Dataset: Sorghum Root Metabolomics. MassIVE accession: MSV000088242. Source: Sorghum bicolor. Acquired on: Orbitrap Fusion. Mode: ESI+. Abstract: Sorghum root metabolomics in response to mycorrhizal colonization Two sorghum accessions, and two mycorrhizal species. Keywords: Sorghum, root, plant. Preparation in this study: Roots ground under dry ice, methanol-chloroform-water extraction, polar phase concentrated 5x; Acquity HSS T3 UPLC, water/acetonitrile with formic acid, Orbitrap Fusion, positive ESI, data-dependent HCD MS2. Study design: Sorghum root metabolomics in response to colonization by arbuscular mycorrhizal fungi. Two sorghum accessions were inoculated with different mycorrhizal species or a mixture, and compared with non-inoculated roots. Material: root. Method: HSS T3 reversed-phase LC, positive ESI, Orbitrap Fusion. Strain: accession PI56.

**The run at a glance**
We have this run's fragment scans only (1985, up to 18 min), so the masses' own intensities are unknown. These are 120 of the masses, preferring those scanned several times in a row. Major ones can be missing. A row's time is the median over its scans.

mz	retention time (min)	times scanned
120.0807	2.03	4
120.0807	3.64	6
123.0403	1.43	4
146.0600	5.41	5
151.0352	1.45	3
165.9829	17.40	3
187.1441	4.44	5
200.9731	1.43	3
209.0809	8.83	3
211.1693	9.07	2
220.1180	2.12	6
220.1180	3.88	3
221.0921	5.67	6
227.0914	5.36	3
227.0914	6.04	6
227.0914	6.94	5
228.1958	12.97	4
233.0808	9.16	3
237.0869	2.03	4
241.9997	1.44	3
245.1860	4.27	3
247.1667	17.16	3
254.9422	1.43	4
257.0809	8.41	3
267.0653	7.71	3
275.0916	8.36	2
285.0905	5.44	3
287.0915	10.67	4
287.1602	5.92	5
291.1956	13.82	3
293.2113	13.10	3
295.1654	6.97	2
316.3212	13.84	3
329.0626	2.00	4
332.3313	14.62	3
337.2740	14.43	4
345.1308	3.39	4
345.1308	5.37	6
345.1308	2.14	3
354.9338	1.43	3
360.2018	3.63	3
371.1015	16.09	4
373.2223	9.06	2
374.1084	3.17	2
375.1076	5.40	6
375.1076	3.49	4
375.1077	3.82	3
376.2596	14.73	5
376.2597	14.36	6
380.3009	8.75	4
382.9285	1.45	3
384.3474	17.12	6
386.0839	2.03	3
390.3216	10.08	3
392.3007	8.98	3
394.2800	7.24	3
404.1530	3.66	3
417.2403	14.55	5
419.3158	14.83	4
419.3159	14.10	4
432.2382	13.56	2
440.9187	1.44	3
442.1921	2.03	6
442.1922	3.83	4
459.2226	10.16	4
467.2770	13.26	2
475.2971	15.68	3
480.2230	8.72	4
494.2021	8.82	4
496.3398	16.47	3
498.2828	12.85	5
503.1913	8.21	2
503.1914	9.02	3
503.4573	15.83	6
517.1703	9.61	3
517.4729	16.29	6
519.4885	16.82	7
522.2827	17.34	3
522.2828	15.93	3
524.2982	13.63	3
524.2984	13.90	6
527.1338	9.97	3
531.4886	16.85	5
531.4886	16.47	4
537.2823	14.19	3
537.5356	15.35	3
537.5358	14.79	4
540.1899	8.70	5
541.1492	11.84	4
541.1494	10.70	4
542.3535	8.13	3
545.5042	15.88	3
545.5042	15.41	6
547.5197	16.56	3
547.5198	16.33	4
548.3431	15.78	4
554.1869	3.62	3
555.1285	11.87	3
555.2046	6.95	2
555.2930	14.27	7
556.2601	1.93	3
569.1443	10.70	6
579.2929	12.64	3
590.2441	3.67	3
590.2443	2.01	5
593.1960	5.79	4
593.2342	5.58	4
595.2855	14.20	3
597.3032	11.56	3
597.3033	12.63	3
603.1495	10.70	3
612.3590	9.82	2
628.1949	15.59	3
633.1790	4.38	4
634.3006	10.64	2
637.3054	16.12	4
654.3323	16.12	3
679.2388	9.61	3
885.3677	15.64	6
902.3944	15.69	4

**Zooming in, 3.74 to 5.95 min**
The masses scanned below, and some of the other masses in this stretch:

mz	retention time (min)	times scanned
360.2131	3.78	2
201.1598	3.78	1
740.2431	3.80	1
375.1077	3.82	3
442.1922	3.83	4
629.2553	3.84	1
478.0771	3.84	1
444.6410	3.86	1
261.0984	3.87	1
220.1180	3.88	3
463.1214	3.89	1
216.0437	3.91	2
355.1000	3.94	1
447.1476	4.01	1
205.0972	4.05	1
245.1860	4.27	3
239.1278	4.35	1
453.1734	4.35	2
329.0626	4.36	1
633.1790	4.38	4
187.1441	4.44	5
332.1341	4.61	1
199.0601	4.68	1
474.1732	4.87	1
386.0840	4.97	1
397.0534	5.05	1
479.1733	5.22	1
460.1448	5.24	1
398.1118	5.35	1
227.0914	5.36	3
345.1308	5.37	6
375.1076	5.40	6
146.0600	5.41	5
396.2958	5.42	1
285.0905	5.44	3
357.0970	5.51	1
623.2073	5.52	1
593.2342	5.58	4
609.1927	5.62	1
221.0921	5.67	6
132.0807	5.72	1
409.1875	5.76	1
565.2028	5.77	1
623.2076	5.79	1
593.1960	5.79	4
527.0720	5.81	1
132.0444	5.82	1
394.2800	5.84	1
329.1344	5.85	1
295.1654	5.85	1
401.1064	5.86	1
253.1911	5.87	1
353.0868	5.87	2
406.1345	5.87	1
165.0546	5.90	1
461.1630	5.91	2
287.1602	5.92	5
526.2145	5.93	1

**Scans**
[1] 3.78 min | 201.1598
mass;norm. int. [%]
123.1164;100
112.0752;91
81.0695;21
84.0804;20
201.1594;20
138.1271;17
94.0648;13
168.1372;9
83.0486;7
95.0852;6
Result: The ion is C10H21N2O2+.
Peak assignments: 81.0695 = C6H9+ | 83.0486 = C5H7O+ | 84.0804 = C5H10N+ | 94.0648 = C6H8N+ | 95.0852 = C7H11+ | 112.0752 = C6H10NO+ | 123.1164 = C9H15+ | 138.1271 = C9H16N+ | 201.1594 = precursor

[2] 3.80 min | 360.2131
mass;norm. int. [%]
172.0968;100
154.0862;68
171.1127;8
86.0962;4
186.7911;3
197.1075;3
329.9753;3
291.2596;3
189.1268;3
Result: Tentative composition C16H30N3O6+.
Peak assignments: 154.0862 = C8H12NO2+ | 171.1127 = C8H15N2O2+ | 172.0968 = C8H14NO3+

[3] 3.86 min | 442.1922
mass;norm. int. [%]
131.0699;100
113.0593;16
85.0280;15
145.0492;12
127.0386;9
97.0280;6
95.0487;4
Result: C17H32NO12+; most likely C17H28O12 as [M+NH4]+. No structure assigned.
Peak assignments: 85.0280 = C4H5O2+ | 97.0280 = C5H5O2+ | 113.0593 = C6H9O2+ | 127.0386 = C6H7O3+ | 131.0699 = C6H11O3+ | 145.0492 = C6H9O4+

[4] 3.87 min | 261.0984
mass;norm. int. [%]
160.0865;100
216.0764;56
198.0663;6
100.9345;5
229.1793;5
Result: C12H13N4O3+; most likely C12H12N4O3 as [M+H]+. No structure assigned.
Peak assignments: 160.0865 = C9H10N3+ | 198.0663 = C11H8N3O+ | 216.0764 = C11H10N3O2+

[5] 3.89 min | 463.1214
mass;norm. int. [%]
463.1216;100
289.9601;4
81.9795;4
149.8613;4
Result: Elutes with scan 3, and together they fit one molecule, C17H28O12, as [M+NH4]+ there and [M+K]+ here. So this ion is probably C17H28KO12+.

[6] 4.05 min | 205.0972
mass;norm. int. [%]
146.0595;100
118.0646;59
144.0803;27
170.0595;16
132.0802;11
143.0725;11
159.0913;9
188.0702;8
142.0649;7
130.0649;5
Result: C11H13N2O2+; most likely C11H12N2O2 as [M+H]+. No structure assigned. Likely class: Indoles and derivatives.
Peak assignments: 118.0646 = C8H8N+ | 130.0649 = C9H8N+ | 132.0802 = C9H10N+ | 142.0649 = C10H8N+ | 143.0725 = C10H9N+• | 144.0803 = C10H10N+ | 146.0595 = C9H8NO+ | 159.0913 = C10H11N2+ | 170.0595 = C11H8NO+ | 188.0702 = C11H10NO2+

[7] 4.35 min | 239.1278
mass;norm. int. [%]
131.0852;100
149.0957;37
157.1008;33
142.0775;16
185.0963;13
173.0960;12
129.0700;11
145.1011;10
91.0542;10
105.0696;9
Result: The ion is C13H19O4+.
Peak assignments: 91.0542 = C7H7+ | 105.0696 = C8H9+ | 129.0700 = C10H9+ | 131.0852 = C10H11+ | 142.0775 = C11H10+• | 145.1011 = C11H13+ | 149.0957 = C10H13O+ | 157.1008 = C12H13+ | 173.0960 = C12H13O+ | 185.0963 = C13H13O+

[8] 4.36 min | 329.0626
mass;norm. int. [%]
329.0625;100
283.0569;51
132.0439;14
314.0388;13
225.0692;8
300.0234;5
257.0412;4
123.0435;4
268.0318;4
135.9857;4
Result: Best formula C13H16N2O4S2 as [M+H]+; not identified further.
Peak assignments: 123.0435 = C7H7O2+ | 132.0439 = C8H6NO+ | 225.0692 = C10H13N2O2S+ | 257.0412 = C10H13N2O2S2+ | 283.0569 = C12H15N2O2S2+ | 300.0234 = C11H12N2O4S2+• | 314.0388 = C12H14N2O4S2+• | 329.0625 = precursor

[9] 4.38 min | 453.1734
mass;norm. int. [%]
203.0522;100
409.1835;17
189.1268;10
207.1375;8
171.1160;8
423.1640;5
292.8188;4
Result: C20H30NaO10+; most likely C20H30O10 as [M+Na]+. No structure assigned.
Peak assignments: 171.1160 = C13H15+ | 189.1268 = C13H17O+ | 203.0522 = C6H12NaO6+ | 207.1375 = C13H19O2+

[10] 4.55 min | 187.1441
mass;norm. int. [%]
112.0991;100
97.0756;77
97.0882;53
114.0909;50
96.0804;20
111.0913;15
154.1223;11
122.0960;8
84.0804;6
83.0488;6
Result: C9H19N2O2+; most likely C9H18N2O2 as [M+H]+. No structure assigned.
Peak assignments: 83.0488 = C5H7O+ | 84.0804 = C5H10N+ | 96.0804 = C6H10N+ | 97.0756 = C5H9N2+ | 111.0913 = C6H11N2+ | 114.0909 = C6H12NO+ | 122.0960 = C8H12N+

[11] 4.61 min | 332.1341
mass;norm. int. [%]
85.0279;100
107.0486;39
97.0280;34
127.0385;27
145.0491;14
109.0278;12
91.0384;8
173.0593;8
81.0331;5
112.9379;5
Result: The ion is C14H22NO8+. Likely class: Organooxygen compounds.
Peak assignments: 81.0331 = C5H5O+ | 85.0279 = C4H5O2+ | 91.0384 = C3H7O3+ | 97.0280 = C5H5O2+ | 107.0486 = C7H7O+ | 109.0278 = C6H5O2+ | 127.0385 = C6H7O3+ | 145.0491 = C6H9O4+ | 173.0593 = C11H9O2+

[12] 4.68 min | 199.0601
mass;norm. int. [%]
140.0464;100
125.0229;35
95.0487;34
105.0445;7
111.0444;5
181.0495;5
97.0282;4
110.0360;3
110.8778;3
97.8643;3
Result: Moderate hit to Syringic acid, COc1cc(C(=O)O)cc(OC)c1O; C9H10O5 as [M+H]+. The formula is firmer than the structure.
Peak assignments: 95.0487 = C6H7O+ | 97.0282 = C5H5O2+ | 111.0444 = C6H7O2+ | 125.0229 = C6H5O3+ | 140.0464 = C7H8O3+• | 181.0495 = C9H9O4+

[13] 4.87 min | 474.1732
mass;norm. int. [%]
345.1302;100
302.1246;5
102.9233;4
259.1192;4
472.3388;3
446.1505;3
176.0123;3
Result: [M+H]+ of C20H23N7O7; a weak lead is Folinic acid, Nc1nc(=O)c2c([nH]1)NCC(CNc1ccc(C(=O)NC(CCC(=O)O)C(=O)O)cc1)N2C=O or something close to it. Likely class: Carboxylic acids and derivatives.
Ranked candidates for C20H23N7O7 [M+H]+: Folinic acid, Nc1nc(=O)c2c([nH]1)NCC(CNc1ccc(C(=O)NC(CCC(=O)O)C(=O)O)cc1)N2C=O (0.29) | CN1C(=O)c2nc(N)nc(=O)n2CC1CNc1ccc(C(=O)NC(CCC(=O)O)C(=O)O)cc1 (0.15) | 10-Formyltetrahydrofolate, Nc1nc2c(c(=O)[nH]1)NC(CN(C=O)c1ccc(C(=O)NC(CCC(=O)O)C(=O)O)cc1)CN2 (0.05) | Nc1nc(O)c2c(n1)NC(CNc1ccc(C(=O)NC(CCC(=O)O)C(=O)O)cc1)CN2C=O (0.05) | something else (0.46)
Peak assignments: 302.1246 = C14H16N5O3+ | 345.1302 = C15H17N6O4+

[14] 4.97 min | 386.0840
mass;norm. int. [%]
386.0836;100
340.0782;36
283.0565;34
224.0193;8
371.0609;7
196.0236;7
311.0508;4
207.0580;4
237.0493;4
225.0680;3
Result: Formula C15H19N3O5S2 ([M+H]+), rings plus double bonds: 8. No structure assigned.
Peak assignments: 207.0580 = C10H11N2OS+ | 224.0193 = C10H10NOS2+ | 225.0680 = C10H13N2O2S+ | 237.0493 = C10H9N2O5+ | 283.0565 = C12H15N2O2S2+ | 311.0508 = C13H15N2O3S2+ | 340.0782 = C14H18N3O3S2+ | 386.0836 = precursor

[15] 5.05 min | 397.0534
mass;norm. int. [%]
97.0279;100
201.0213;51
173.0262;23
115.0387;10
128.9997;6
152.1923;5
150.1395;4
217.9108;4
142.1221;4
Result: By mass alone: 115.0387 C5H7O3+, 97.0279 C5H5O2+. No formula scored well. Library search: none.

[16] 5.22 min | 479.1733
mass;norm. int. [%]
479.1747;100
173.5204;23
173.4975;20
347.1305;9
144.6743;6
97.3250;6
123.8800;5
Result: Tentative composition C18H32NaO13+. A better scan would help confirm this.

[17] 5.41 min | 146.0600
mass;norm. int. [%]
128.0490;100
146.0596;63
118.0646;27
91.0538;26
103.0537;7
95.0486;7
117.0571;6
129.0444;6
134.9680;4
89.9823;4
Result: The ion is C9H8NO+. Likely class: Isoquinolines and derivatives. Possibly formed in the source.
Peak assignments: 91.0538 = C7H7+ | 103.0537 = C8H7+ | 118.0646 = C8H8N+ | 128.0490 = C9H6N+ | 146.0596 = precursor

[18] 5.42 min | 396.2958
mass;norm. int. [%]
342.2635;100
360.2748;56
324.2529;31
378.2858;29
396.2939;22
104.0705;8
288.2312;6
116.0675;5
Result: Precursor loses 3 H2O to 342.2635. By mass alone: 104.0705 C4H10NO2+. No formula scored well. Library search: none.

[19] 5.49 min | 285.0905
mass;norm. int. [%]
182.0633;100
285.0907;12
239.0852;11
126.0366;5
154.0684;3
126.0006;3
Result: C12H17N2O4S+; most likely C12H16N2O4S as [M+H]+. No structure assigned.
Peak assignments: 126.0366 = C6H8NS+ | 182.0633 = C9H12NOS+ | 285.0907 = precursor

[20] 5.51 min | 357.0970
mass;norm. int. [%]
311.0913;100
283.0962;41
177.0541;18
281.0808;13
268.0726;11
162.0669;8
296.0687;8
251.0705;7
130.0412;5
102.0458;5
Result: The ion is C19H17O7+.
Peak assignments: 177.0541 = C10H9O3+ | 251.0705 = C16H11O3+ | 268.0726 = C16H12O4+• | 281.0808 = C17H13O4+ | 283.0962 = C17H15O4+ | 311.0913 = C18H15O5+

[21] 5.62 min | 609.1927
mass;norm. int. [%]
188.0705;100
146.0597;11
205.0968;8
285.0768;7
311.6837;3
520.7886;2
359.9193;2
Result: Formula candidates: C27H33N2O14+ 0.64. Assuming C27H33N2O14+: peaks explained: 205.0968 C11H13N2O2+, 188.0705 C11H10NO2+, 146.0597 C9H8NO+. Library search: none.

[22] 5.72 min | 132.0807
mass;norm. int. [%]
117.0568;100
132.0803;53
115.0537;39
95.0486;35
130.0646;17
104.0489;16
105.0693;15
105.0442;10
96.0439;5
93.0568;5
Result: The ion is C9H10N+. Possibly formed in the source.
Peak assignments: 104.0489 = C7H6N+ | 105.0693 = C8H9+ | 115.0537 = C9H7+ | 117.0568 = C8H7N+• | 132.0803 = precursor

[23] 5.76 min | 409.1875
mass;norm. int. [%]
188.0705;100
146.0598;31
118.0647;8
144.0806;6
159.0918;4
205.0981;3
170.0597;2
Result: The ion is C22H25N4O4+. Likely class: Indoles and derivatives.
Peak assignments: 118.0647 = C8H8N+ | 144.0806 = C10H10N+ | 146.0598 = C9H8NO+ | 188.0705 = C11H10NO2+

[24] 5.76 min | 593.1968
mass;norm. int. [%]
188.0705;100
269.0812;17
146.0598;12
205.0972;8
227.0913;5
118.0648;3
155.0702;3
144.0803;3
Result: No formula scored well. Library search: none.

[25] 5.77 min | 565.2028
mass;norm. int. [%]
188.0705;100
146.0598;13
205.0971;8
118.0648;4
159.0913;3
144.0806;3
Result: Formula candidates: C26H33N2O12+ 0.60. Assuming C26H33N2O12+: fragment formulas: 205.0971 C11H13N2O2+, 188.0705 C11H10NO2+, 146.0598 C9H8NO+. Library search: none.

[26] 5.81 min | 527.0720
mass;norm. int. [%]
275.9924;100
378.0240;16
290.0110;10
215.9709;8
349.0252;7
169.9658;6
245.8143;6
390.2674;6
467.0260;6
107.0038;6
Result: No formula scored well. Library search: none.

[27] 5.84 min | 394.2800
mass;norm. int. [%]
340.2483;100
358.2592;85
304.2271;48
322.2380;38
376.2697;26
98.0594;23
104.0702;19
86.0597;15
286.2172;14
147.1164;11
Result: C19H40NO7+; most likely C19H39NO7 as [M+H]+. No structure assigned.

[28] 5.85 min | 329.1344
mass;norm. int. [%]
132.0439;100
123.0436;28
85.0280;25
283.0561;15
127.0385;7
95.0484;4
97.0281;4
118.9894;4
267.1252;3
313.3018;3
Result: C14H21N2O7+; most likely C14H17NO7 as [M+NH4]+. No structure assigned.
Ranked candidates for C14H17NO7 [M+NH4]+: Dhurrin, N#CC(OC1OC(CO)C(O)C(O)C1O)c1ccc(O)cc1 (0.57) | something else (0.43)
Peak assignments: 85.0280 = C4H5O2+ | 123.0436 = C7H7O2+ | 127.0385 = C6H7O3+ | 132.0439 = C8H6NO+

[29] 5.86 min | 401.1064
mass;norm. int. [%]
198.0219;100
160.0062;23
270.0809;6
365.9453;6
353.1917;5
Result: Formula candidates: C21H19ClFN2O3+ 0.38. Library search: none.

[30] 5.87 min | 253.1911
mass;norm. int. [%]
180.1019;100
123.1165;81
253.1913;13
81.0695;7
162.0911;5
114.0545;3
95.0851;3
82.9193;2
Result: C14H25N2O2+; most likely C14H24N2O2 as [M+H]+. No structure assigned.
Ranked candidates for C14H24N2O2 [M+H]+: CC1CC(=O)N(C2CC(C)(C)NC(C)(C)C2)C1=O (0.34) | 1-(2,2,6,6-tetramethylpiperidin-4-yl)piperidine-2,6-dione, CC1(C)CC(N2C(=O)CCCC2=O)CC(C)(C)N1 (0.15) | something else (0.51)
Peak assignments: 81.0695 = C6H9+ | 123.1165 = C9H15+ | 180.1019 = C10H14NO2+ | 253.1913 = precursor

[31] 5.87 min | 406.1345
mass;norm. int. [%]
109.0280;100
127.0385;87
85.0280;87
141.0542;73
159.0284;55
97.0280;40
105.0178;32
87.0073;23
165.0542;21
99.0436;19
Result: C16H24NO11+; most likely C16H20O11 as [M+NH4]+. No structure assigned. Likely class: Organooxygen compounds.
Ranked candidates for C16H20O11 [M+NH4]+: COc1cc(OC2OC(COC(=O)CC(=O)O)C(O)C(O)C2O)ccc1O (in silico) (0.13) | something else (0.87)
Peak assignments: 85.0280 = C4H5O2+ | 87.0073 = C3H3O3+ | 97.0280 = C5H5O2+ | 99.0436 = C5H7O2+ | 105.0178 = C3H5O4+ | 109.0280 = C6H5O2+ | 127.0385 = C6H7O3+ | 141.0542 = C7H9O3+ | 159.0284 = C6H7O5+ | 165.0542 = C9H9O3+

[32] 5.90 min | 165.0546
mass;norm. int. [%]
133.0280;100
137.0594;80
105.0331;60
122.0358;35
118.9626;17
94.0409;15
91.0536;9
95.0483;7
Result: The ion is C9H9O3+.
Peak assignments: 91.0536 = C7H7+ | 94.0409 = C6H6O+• | 95.0483 = C6H7O+ | 105.0331 = C7H5O+ | 122.0358 = C7H6O2+• | 133.0280 = C8H5O2+ | 137.0594 = C8H9O2+

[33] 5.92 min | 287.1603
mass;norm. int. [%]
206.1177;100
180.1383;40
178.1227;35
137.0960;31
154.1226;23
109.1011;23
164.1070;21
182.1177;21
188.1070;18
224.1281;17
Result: C13H23N2O5+; most likely C13H22N2O5 as [M+H]+. No structure assigned.
Peak assignments: 109.1011 = C8H13+ | 137.0960 = C9H13O+ | 154.1226 = C9H16NO+ | 164.1070 = C10H14NO+ | 178.1227 = C11H16NO+ | 180.1383 = C11H18NO+ | 182.1177 = C10H16NO2+ | 188.1070 = C12H14NO+ | 206.1177 = C12H16NO2+ | 224.1281 = C12H18NO3+

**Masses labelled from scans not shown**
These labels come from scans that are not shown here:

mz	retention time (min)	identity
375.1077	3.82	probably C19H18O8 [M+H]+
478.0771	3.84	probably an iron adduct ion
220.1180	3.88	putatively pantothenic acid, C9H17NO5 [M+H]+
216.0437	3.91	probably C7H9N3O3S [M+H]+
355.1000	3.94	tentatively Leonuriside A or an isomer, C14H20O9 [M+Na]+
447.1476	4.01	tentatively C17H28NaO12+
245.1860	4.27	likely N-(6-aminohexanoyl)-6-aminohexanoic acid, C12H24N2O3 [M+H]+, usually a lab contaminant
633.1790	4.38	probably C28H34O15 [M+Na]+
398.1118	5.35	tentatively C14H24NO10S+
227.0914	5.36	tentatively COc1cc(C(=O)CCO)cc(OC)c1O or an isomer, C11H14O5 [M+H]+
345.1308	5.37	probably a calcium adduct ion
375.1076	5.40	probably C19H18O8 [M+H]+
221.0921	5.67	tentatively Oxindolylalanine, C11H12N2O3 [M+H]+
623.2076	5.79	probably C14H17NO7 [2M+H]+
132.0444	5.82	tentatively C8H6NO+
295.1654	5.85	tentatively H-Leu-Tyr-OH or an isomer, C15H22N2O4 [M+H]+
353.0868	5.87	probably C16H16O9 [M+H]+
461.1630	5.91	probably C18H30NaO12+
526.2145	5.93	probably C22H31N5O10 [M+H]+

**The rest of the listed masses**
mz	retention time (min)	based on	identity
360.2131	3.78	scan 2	tentatively C16H30N3O6+
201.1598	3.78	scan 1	C10H21N2O2+
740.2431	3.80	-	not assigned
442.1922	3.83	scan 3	probably C17H28O12 [M+NH4]+
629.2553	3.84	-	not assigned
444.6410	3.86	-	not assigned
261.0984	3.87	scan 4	probably C12H12N4O3 [M+H]+
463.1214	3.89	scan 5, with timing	probably [M+K]+ of the molecule that gives 442.1922 (C17H28O12)
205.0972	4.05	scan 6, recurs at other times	probably C11H12N2O2 [M+H]+ (perhaps background, or a peak's tail)
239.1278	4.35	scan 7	C13H19O4+
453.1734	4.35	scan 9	probably C20H30O10 [M+Na]+
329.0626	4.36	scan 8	probably C13H16N2O4S2 [M+H]+
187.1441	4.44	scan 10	probably C9H18N2O2 [M+H]+
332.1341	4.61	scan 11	C14H22NO8+
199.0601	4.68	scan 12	tentatively Syringic acid or an isomer, C9H10O5 [M+H]+
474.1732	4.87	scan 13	tentatively Folinic acid or an isomer, C20H23N7O7 [M+H]+
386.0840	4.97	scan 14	probably C15H19N3O5S2 [M+H]+
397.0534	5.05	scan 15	not assigned
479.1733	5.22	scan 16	tentatively C18H32NaO13+
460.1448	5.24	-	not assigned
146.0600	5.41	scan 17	C9H8NO+
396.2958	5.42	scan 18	not assigned
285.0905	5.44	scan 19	probably C12H16N2O4S [M+H]+
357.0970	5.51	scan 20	C19H17O7+
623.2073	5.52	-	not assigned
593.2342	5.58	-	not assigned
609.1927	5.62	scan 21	not assigned
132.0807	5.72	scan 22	C9H10N+
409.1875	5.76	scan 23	C22H25N4O4+
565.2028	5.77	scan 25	not assigned
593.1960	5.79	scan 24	not assigned
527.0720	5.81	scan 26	not assigned
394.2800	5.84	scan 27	probably C19H39NO7 [M+H]+
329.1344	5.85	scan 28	probably C14H17NO7 [M+NH4]+
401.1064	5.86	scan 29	not assigned
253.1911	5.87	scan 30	probably C14H24N2O2 [M+H]+
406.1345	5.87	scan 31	probably C16H20O11 [M+NH4]+
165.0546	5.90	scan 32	C9H9O3+
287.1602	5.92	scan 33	probably C13H22N2O5 [M+H]+

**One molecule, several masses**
- At 3.83 min, 2 masses probably come from one molecule, C17H28O12: 442.1922 [M+NH4]+ and 463.1214 [M+K]+.